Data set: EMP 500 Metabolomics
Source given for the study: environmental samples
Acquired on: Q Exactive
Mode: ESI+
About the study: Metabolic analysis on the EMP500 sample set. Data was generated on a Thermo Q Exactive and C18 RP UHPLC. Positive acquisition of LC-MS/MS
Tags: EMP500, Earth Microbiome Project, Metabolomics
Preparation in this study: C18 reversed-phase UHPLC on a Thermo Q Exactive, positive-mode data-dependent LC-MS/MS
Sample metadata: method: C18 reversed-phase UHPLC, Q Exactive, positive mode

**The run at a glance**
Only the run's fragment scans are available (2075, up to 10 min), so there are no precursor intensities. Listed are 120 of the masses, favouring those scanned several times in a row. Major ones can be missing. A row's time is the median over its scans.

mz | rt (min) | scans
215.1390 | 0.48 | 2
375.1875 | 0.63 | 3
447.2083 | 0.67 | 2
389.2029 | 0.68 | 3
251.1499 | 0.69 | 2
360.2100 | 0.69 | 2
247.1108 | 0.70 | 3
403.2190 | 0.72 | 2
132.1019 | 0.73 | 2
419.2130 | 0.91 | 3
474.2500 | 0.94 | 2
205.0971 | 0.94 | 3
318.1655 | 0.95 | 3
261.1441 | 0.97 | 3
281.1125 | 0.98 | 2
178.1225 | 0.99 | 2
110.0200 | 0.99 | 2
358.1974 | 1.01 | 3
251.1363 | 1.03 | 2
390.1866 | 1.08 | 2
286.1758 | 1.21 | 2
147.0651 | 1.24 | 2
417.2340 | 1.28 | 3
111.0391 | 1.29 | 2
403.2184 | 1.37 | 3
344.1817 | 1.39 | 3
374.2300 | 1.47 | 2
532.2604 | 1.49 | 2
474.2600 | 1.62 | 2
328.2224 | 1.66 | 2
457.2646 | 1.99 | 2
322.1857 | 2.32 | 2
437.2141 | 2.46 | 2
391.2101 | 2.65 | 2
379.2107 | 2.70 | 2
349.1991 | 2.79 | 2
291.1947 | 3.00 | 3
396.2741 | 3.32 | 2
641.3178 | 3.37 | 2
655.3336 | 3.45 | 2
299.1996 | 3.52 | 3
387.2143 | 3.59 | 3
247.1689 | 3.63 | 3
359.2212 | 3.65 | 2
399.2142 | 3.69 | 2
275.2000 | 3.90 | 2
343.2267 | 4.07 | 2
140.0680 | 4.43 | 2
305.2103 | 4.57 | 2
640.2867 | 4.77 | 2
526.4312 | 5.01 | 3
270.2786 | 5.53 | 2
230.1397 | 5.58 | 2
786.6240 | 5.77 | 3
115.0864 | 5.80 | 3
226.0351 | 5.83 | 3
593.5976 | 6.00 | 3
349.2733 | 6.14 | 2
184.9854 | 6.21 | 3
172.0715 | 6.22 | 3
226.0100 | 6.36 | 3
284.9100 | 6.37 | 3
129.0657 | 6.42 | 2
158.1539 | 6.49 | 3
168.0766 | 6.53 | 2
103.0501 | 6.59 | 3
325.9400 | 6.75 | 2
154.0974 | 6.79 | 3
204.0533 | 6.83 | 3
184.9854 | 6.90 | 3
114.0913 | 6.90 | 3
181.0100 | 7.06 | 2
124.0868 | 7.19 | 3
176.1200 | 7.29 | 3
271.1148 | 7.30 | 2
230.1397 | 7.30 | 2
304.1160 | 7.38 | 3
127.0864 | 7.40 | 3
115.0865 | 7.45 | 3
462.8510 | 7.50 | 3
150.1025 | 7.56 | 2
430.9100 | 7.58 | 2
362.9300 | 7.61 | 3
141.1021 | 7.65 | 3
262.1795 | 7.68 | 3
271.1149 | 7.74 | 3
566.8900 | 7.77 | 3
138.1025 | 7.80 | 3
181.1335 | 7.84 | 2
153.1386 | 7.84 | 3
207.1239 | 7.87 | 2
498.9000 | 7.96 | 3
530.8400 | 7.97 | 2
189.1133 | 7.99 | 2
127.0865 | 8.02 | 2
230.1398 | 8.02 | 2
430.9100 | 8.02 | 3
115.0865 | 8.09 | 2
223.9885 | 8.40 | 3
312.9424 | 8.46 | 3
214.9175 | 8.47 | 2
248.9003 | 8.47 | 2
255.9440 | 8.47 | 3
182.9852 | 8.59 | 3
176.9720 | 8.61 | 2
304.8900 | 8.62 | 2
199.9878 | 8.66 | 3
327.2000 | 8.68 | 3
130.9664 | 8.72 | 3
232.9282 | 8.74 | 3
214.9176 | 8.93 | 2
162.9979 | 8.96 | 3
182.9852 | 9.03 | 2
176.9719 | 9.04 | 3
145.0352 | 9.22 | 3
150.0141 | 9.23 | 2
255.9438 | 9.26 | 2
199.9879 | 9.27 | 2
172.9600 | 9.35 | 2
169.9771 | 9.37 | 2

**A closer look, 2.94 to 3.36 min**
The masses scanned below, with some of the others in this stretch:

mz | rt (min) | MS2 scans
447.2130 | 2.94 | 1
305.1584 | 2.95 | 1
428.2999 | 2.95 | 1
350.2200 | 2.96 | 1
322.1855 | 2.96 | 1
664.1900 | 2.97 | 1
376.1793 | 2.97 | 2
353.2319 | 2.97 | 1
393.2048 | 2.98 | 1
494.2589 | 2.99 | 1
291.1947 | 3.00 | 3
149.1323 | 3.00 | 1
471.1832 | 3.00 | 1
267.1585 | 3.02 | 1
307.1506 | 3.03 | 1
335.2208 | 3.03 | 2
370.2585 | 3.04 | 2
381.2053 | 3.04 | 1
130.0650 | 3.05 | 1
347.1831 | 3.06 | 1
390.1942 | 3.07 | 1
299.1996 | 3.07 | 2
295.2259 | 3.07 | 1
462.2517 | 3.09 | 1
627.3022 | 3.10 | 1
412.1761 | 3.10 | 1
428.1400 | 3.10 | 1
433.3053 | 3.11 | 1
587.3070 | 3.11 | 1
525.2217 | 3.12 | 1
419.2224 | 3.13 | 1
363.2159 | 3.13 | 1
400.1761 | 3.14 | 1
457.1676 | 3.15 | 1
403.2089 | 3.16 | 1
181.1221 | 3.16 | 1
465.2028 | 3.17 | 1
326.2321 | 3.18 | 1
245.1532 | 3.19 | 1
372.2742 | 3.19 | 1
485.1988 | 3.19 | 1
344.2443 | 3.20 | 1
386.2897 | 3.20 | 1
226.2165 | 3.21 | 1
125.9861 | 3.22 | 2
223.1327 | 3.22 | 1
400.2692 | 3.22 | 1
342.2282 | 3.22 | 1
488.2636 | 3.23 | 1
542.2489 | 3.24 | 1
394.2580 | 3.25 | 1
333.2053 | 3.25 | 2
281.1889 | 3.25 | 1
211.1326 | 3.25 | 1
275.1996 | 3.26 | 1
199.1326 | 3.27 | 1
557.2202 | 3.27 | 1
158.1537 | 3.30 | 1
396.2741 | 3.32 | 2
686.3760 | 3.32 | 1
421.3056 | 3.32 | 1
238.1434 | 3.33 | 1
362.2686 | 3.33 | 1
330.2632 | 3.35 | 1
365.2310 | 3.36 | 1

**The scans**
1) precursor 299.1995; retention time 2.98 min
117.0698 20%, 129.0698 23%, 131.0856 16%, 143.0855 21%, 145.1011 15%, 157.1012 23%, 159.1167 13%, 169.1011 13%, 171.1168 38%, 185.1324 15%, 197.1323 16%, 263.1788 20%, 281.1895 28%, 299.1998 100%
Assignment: Composition C20H27O2+; not identified further.
Peak formulas, by exact mass: 117.0698: C9H9+; 129.0698: C10H9+; 131.0856: C10H11+; 143.0855: C11H11+; 145.1011: C11H13+; 157.1012: C12H13+; 159.1167: C12H15+; 169.1011: C13H13+; 171.1168: C13H15+; 185.1324: C14H17+; 197.1323: C15H17+; 263.1788: C20H23+ (loss of 2 H2O); 281.1895: C20H25O+ (loss of H2O); 299.1998: C20H27O2+ precursor

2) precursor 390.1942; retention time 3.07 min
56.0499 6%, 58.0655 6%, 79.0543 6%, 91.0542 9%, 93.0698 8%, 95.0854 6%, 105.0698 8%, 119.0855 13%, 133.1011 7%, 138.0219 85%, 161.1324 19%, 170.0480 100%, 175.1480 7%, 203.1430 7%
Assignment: Candidate ion formulas, none certain: C18H32NO6S+ 0.86. The first would be C18H31NO6S as [M+H]+. If C18H32NO6S+: peaks explained: 203.1430 C14H19O+, 175.1480 C13H19+, 170.0480 C4H12NO4S+, 161.1324 C12H17+, 138.0219 C3H8NO3S+, 133.1011 C10H13+, 119.0855 C9H11+, 105.0698 C8H9+, 95.0854 C7H11+, 93.0698 C7H9+, 91.0542 C7H7+, 79.0543 C6H7+, 58.0655 C3H8N+, 56.0499 C3H6N+.

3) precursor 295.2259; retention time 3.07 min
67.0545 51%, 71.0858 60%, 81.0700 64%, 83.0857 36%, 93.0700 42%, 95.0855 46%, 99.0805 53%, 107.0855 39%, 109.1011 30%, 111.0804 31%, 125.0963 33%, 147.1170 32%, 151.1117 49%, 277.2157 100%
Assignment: Composition C18H31O3+; not identified further. Likely class: Fatty Acyls.
Peak formulas, by exact mass: 67.0545: C5H7+; 71.0858: C5H11+; 81.0700: C6H9+; 83.0857: C6H11+; 93.0700: C7H9+; 95.0855: C7H11+; 99.0805: C6H11O+; 107.0855: C8H11+; 109.1011: C8H13+; 111.0804: C7H11O+; 125.0963: C8H13O+; 147.1170: C11H15+; 151.1117: C10H15O+; 277.2157: C18H29O2+ (loss of H2O)

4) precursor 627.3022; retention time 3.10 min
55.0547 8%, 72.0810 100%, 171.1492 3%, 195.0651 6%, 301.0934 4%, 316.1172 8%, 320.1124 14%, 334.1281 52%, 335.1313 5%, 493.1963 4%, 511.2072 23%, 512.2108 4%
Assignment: Small ions: 72.0810 C4H10N+, 55.0547 C4H7+.

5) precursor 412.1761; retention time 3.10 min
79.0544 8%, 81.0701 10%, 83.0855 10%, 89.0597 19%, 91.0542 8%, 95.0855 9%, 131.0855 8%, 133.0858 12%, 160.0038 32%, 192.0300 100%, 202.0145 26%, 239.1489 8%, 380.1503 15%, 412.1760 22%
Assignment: Precursor loses CH4O to 380.1503. Small ions: 131.0855 C10H11+, 95.0855 C7H11+, 91.0542 C7H7+, 89.0597 C4H9O2+, 83.0855 C6H11+, 81.0701 C6H9+, 79.0544 C6H7+. Candidate ion formulas, none certain: C18H31NNaO6S+ 0.16.

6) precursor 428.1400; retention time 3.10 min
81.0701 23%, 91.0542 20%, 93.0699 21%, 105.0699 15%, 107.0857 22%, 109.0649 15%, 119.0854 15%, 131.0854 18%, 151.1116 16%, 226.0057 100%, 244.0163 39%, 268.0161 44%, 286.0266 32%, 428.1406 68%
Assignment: Candidate ion formulas, none certain: C26H23NO3P+ 0.61; C27H23ClNO2+ 0.14. The first would be C26H22NO3P as [M+H]+. If C26H23NO3P+: fragments: 244.0163 C12H7NO3P+, 131.0854 C10H11+, 119.0854 C9H11+, 107.0857 C8H11+, 105.0699 C8H9+, 93.0699 C7H9+, 91.0542 C7H7+, 81.0701 C6H9+.

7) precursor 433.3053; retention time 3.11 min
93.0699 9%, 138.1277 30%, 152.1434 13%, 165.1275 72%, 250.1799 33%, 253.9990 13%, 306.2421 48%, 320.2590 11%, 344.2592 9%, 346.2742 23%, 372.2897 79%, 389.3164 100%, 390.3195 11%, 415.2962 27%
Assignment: Composition C25H41N2O4+; not identified further.
Peak formulas, by exact mass: 93.0699: C7H9+; 138.1277: C9H16N+; 152.1434: C10H18N+; 165.1275: C11H17O+; 250.1799: C15H24NO2+; 306.2421: C19H32NO2+; 320.2590: C20H34NO2+; 344.2592: C22H34NO2+ (loss of C3H7NO2); 346.2742: C22H36NO2+ (loss of C3H5NO2); 372.2897: C24H38NO2+ (loss of CH3NO2); 389.3164: C24H41N2O2+ (loss of CO2); 415.2962: C25H39N2O3+ (loss of H2O)

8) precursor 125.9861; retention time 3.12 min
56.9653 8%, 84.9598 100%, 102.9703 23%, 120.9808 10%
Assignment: Likely calcium adduct ion: CaC3H4NO2+.

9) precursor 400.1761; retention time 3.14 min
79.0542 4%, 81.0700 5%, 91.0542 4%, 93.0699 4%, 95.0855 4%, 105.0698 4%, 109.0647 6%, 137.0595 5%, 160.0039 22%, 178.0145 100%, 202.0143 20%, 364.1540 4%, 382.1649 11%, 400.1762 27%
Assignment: Precursor loses H2O to 382.1649. Candidate ion formulas, none certain: C22H26NO6+ 0.80; C17H31NNaO6S+ 0.14. The first would be C22H25NO6 as [M+H]+. If C22H26NO6+: fragment formulas: 382.1649 C22H24NO5+, 364.1540 C22H22NO4+, 137.0595 C8H9O2+, 109.0647 C7H9O+, 93.0699 C7H9+, 81.0700 C6H9+, 79.0542 C6H7+.

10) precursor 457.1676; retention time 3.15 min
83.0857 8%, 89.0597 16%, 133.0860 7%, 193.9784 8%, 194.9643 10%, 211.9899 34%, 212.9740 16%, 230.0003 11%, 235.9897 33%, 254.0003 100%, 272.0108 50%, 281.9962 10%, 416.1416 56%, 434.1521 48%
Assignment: Small ions: 133.0860 C6H13O3+, 89.0597 C4H9O2+, 83.0857 C6H11+.

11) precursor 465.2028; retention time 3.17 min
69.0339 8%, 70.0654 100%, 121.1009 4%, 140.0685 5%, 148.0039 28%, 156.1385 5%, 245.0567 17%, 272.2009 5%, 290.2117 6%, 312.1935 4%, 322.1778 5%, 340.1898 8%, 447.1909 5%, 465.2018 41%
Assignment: Small ions: 156.1385 C9H18NO+, 70.0654 C4H8N+, 69.0339 C4H5O+. Candidate ion formulas, none certain: C21H34N2NaO6S+ 0.21.

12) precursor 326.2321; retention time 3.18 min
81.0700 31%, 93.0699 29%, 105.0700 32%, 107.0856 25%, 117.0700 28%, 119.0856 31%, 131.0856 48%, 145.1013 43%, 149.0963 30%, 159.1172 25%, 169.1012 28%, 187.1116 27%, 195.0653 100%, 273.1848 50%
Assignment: Likely formula C18H28O4 ([M+NH4]+, ion C18H32NO4+).
Peak formulas, by exact mass: 81.0700: C6H9+; 93.0699: C7H9+; 105.0700: C8H9+; 107.0856: C8H11+; 117.0700: C9H9+; 119.0856: C9H11+; 131.0856: C10H11+; 145.1013: C11H13+; 149.0963: C10H13O+; 159.1172: C12H15+; 169.1012: C13H13+; 273.1848: C18H25O2+ (loss of 2 H2O + NH3)

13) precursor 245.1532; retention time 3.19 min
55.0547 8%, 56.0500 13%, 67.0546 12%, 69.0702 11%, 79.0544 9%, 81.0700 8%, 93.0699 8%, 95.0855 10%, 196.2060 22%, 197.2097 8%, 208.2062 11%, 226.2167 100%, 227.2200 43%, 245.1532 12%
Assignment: Tentative composition C16H21O2+. Some main peaks are unassigned, so the spectrum may be mixed.

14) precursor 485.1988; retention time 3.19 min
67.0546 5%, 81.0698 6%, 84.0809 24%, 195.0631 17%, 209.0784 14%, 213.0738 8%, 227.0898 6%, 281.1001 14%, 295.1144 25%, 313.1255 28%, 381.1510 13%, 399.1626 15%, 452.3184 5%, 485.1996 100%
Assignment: Small ions: 84.0809 C5H10N+, 81.0698 C6H9+, 67.0546 C5H7+.

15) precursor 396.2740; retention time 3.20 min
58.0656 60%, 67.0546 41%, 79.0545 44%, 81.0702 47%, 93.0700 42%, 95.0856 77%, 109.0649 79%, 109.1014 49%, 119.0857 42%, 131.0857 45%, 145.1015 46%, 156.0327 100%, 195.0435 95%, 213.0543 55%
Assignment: Composition C22H38NO5+; not identified further.
Peak formulas, by exact mass: 67.0546: C5H7+; 79.0545: C6H7+; 81.0702: C6H9+; 93.0700: C7H9+; 95.0856: C7H11+; 109.0649: C7H9O+; 109.1014: C8H13+; 119.0857: C9H11+; 131.0857: C10H11+; 145.1015: C11H13+

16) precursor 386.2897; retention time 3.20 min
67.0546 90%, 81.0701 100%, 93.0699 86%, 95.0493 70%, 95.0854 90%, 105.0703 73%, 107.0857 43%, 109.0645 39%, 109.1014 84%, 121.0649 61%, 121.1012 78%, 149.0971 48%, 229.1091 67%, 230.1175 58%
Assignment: Tentative composition C21H40NO5+.
Peak formulas, by exact mass: 67.0546: C5H7+; 81.0701: C6H9+; 93.0699: C7H9+; 95.0493: C6H7O+; 95.0854: C7H11+; 105.0703: C8H9+; 107.0857: C8H11+; 109.0645: C7H9O+; 109.1014: C8H13+; 121.0649: C8H9O+; 121.1012: C9H13+

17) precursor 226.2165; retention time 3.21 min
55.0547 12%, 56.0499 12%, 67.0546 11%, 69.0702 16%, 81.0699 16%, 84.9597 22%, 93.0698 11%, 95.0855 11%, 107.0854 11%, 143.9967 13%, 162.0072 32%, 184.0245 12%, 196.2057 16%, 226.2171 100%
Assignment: Composition C14H28NO+; not identified further.
Peak formulas, by exact mass: 55.0547: C4H7+; 56.0499: C3H6N+; 67.0546: C5H7+; 69.0702: C5H9+; 81.0699: C6H9+; 93.0698: C7H9+; 95.0855: C7H11+; 107.0854: C8H11+; 196.2057: C13H26N+ (loss of CH2O); 226.2171: C14H28NO+ precursor

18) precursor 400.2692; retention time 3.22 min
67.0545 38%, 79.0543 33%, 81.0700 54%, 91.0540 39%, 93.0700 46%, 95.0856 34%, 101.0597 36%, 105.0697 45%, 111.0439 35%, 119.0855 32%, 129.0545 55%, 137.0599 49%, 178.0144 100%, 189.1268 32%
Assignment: Likely formula C21H34O6 ([M+NH4]+, ion C21H38NO6+).
Peak formulas, by exact mass: 67.0545: C5H7+; 79.0543: C6H7+; 81.0700: C6H9+; 91.0540: C7H7+; 93.0700: C7H9+; 95.0856: C7H11+; 101.0597: C5H9O2+; 105.0697: C8H9+; 111.0439: C6H7O2+; 119.0855: C9H11+; 129.0545: C6H9O3+; 137.0599: C8H9O2+; 189.1268: C13H17O+

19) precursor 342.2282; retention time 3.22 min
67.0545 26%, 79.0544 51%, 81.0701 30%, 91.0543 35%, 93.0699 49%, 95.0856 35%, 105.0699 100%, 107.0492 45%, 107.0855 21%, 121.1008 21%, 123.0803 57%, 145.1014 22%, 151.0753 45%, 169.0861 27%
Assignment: Likely formula C18H28O5 ([M+NH4]+, ion C18H32NO5+).
Peak formulas, by exact mass: 67.0545: C5H7+; 79.0544: C6H7+; 81.0701: C6H9+; 91.0543: C7H7+; 93.0699: C7H9+; 95.0856: C7H11+; 105.0699: C8H9+; 107.0492: C7H7O+; 107.0855: C8H11+; 121.1008: C9H13+; 123.0803: C8H11O+; 145.1014: C11H13+; 151.0753: C9H11O2+; 169.0861: C9H13O3+

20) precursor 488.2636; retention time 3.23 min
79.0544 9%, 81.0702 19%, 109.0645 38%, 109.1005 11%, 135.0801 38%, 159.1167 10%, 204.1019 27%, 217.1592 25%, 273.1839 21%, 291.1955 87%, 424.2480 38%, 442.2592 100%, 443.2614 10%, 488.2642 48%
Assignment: Likely formula C27H37NO7 ([M+H]+, ion C27H38NO7+).
Peak formulas, by exact mass: 79.0544: C6H7+; 81.0702: C6H9+; 109.0645: C7H9O+; 109.1005: C8H13+; 135.0801: C9H11O+; 159.1167: C12H15+; 204.1019: C12H14NO2+; 217.1592: C15H21O+; 273.1839: C18H25O2+; 291.1955: C18H27O3+; 424.2480: C26H34NO4+ (loss of CH2O2 + H2O); 442.2592: C26H36NO5+ (loss of CH2O2); 488.2642: C27H38NO7+ precursor

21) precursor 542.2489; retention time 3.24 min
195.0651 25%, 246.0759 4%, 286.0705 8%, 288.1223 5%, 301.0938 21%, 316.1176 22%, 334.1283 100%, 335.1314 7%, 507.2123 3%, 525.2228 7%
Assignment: Candidate ion formulas, none certain: C28H36N3O8+ 0.40.

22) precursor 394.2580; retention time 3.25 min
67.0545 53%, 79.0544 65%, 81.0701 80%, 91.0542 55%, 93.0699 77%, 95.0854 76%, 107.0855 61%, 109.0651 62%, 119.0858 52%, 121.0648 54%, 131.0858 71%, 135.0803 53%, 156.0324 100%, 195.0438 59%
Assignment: Composition C22H36NO5+; not identified further.
Peak formulas, by exact mass: 67.0545: C5H7+; 79.0544: C6H7+; 81.0701: C6H9+; 91.0542: C7H7+; 93.0699: C7H9+; 95.0854: C7H11+; 107.0855: C8H11+; 109.0651: C7H9O+; 119.0858: C9H11+; 121.0648: C8H9O+; 131.0858: C10H11+; 135.0803: C9H11O+; 195.0438: C13H7O2+

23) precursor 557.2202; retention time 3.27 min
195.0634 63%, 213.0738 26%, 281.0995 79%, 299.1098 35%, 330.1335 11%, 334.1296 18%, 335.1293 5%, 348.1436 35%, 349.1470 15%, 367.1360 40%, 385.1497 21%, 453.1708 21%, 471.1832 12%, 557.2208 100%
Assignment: Likely CC(O)CC(=O)OC(C)CC(=O)OC(C)CC(=O)OC(C)CC(=O)OC(C)CC(=O)OC(C)CC(=O)O (C24H38O13, [M+Na]+). Likely class: Carboxylic acids and derivatives.
Peak formulas, by exact mass: 195.0634: C8H12NaO4+; 213.0738: C8H14NaO5+; 281.0995: C12H18NaO6+; 299.1098: C12H20NaO7+; 367.1360: C16H24NaO8+; 385.1497: C18H25O9+; 453.1708: C20H30NaO10+; 471.1832: C20H32NaO11+ (loss of C4H6O2); 557.2208: C24H38NaO13+ precursor
Possible structures for C24H38O13 [M+Na]+ (probability): CC(O)CC(=O)OC(C)CC(=O)OC(C)CC(=O)OC(C)CC(=O)OC(C)CC(=O)OC(C)CC(=O)O: 77%; something else: 23%

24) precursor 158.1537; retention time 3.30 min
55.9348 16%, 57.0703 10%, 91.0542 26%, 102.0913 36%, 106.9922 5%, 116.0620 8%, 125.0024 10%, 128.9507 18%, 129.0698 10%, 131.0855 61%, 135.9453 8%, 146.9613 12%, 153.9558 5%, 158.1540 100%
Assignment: Likely formula C9H19NO ([M+H]+, ion C9H20NO+). Some main peaks are unassigned, so the spectrum may be mixed.

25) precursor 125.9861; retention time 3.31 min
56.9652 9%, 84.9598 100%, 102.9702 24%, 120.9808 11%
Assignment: Likely calcium adduct ion: CaC3H4NO2+.

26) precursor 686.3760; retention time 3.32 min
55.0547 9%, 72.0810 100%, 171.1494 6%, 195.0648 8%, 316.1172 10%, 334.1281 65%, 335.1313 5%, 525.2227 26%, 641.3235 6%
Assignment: Small ions: 171.1494 C9H19N2O+, 72.0810 C4H10N+, 55.0547 C4H7+.

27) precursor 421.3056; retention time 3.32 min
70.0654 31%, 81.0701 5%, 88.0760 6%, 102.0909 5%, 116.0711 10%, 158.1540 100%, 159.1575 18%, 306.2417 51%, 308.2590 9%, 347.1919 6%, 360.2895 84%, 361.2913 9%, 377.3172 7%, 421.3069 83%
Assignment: Tentative composition C24H41N2O4+.
Peak formulas, by exact mass: 70.0654: C4H8N+; 81.0701: C6H9+; 88.0760: C4H10NO+; 102.0909: C5H12NO+; 116.0711: C5H10NO2+; 158.1540: C9H20NO+; 306.2417: C19H32NO2+; 308.2590: C19H34NO2+; 360.2895: C23H38NO2+ (loss of CH3NO2); 377.3172: C23H41N2O2+ (loss of CO2); 421.3069: C24H41N2O4+ precursor

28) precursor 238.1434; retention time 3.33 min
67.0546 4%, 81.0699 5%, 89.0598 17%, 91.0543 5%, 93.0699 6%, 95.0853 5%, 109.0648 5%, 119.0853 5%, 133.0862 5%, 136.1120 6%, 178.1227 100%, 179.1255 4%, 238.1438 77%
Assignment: Likely formula C13H19NO3 ([M+H]+, ion C13H20NO3+).
Peak formulas, by exact mass: 81.0699: C6H9+; 91.0543: C7H7+; 93.0699: C7H9+; 95.0853: C7H11+; 109.0648: C7H9O+; 119.0853: C9H11+; 136.1120: C9H14N+; 178.1227: C11H16NO+ (loss of C2H4O2); 238.1438: C13H20NO3+ precursor

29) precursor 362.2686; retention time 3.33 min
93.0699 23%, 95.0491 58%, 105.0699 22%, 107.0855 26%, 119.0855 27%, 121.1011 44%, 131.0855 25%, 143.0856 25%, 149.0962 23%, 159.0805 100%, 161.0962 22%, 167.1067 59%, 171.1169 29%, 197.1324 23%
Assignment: Likely formula C22H32O3 ([M+NH4]+, ion C22H36NO3+).
Peak formulas, by exact mass: 93.0699: C7H9+; 95.0491: C6H7O+; 105.0699: C8H9+; 107.0855: C8H11+; 119.0855: C9H11+; 121.1011: C9H13+; 131.0855: C10H11+; 143.0856: C11H11+; 149.0962: C10H13O+; 159.0805: C11H11O+; 161.0962: C11H13O+; 167.1067: C10H15O2+; 171.1169: C13H15+; 197.1324: C15H17+

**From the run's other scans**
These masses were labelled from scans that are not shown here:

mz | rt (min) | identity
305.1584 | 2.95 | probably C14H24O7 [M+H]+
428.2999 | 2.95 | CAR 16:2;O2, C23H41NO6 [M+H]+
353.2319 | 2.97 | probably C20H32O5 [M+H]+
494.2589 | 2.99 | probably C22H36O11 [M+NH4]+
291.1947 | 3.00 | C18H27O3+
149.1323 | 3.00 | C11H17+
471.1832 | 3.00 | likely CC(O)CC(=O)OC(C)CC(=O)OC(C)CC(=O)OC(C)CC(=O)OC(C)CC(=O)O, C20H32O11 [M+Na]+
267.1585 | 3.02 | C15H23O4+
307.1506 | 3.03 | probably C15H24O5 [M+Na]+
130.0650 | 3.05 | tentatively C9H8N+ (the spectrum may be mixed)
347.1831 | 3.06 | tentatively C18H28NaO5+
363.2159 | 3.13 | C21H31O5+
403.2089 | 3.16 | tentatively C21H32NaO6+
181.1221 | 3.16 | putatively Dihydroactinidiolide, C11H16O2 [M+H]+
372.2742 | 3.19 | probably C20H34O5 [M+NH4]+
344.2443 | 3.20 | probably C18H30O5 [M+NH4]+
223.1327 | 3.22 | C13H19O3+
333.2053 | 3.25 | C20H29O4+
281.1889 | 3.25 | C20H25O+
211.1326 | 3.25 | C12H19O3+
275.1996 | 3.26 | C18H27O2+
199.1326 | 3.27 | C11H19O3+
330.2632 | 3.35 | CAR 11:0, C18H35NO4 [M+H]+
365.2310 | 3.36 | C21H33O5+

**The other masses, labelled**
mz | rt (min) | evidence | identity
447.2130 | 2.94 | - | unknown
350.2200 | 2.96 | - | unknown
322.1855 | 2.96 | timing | probably [M+NH4]+ of the molecule that gives 305.1584 (C14H24O7)
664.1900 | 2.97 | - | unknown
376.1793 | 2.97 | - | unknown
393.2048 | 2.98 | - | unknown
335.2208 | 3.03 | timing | probably [M+H-H2O]+ of the molecule that gives 353.2319 (C20H32O5)
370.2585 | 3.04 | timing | probably [M+NH4]+ of the molecule that gives 353.2319 (C20H32O5)
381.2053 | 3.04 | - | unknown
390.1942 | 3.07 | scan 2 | unknown
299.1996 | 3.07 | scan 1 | C20H27O2+
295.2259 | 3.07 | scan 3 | C18H31O3+
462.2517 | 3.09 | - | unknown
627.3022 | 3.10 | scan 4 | unknown
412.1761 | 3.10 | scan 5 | unknown
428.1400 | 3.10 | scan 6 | unknown
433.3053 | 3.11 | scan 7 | C25H41N2O4+
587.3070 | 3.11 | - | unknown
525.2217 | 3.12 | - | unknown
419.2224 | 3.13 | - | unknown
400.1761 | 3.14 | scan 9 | unknown
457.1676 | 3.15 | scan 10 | unknown
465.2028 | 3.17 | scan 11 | unknown
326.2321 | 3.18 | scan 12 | probably C18H28O4 [M+NH4]+
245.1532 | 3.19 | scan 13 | tentatively C16H21O2+ (the spectrum may be mixed)
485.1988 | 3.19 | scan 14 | unknown
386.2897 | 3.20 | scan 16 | tentatively C21H40NO5+
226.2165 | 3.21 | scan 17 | C14H28NO+
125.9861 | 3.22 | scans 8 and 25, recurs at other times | probably a calcium adduct ion (perhaps background, or a peak's tail)
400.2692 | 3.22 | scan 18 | probably C21H34O6 [M+NH4]+
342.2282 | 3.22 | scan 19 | probably C18H28O5 [M+NH4]+
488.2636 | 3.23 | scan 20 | probably C27H37NO7 [M+H]+
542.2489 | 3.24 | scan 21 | unknown
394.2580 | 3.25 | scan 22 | C22H36NO5+
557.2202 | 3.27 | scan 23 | likely CC(O)CC(=O)OC(C)CC(=O)OC(C)CC(=O)OC(C)CC(=O)OC(C)CC(=O)OC(C)CC(=O)O, C24H38O13 [M+Na]+, usually a lab contaminant
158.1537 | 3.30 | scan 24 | probably C9H19NO [M+H]+ (the spectrum may be mixed)
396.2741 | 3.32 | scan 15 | C22H38NO5+
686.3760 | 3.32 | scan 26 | unknown
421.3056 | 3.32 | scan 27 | tentatively C24H41N2O4+
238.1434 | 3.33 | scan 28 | probably C13H19NO3 [M+H]+
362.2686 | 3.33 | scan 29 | probably C22H32O3 [M+NH4]+

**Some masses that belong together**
- At 2.95 min, 2 masses probably come from one molecule, C14H24O7: 305.1584 [M+H]+ and 322.1855 [M+NH4]+.
- At 2.97 min, 3 masses probably come from one molecule, C20H32O5: 353.2319 [M+H]+, 370.2585 [M+NH4]+ and 335.2208 [M+H-H2O]+.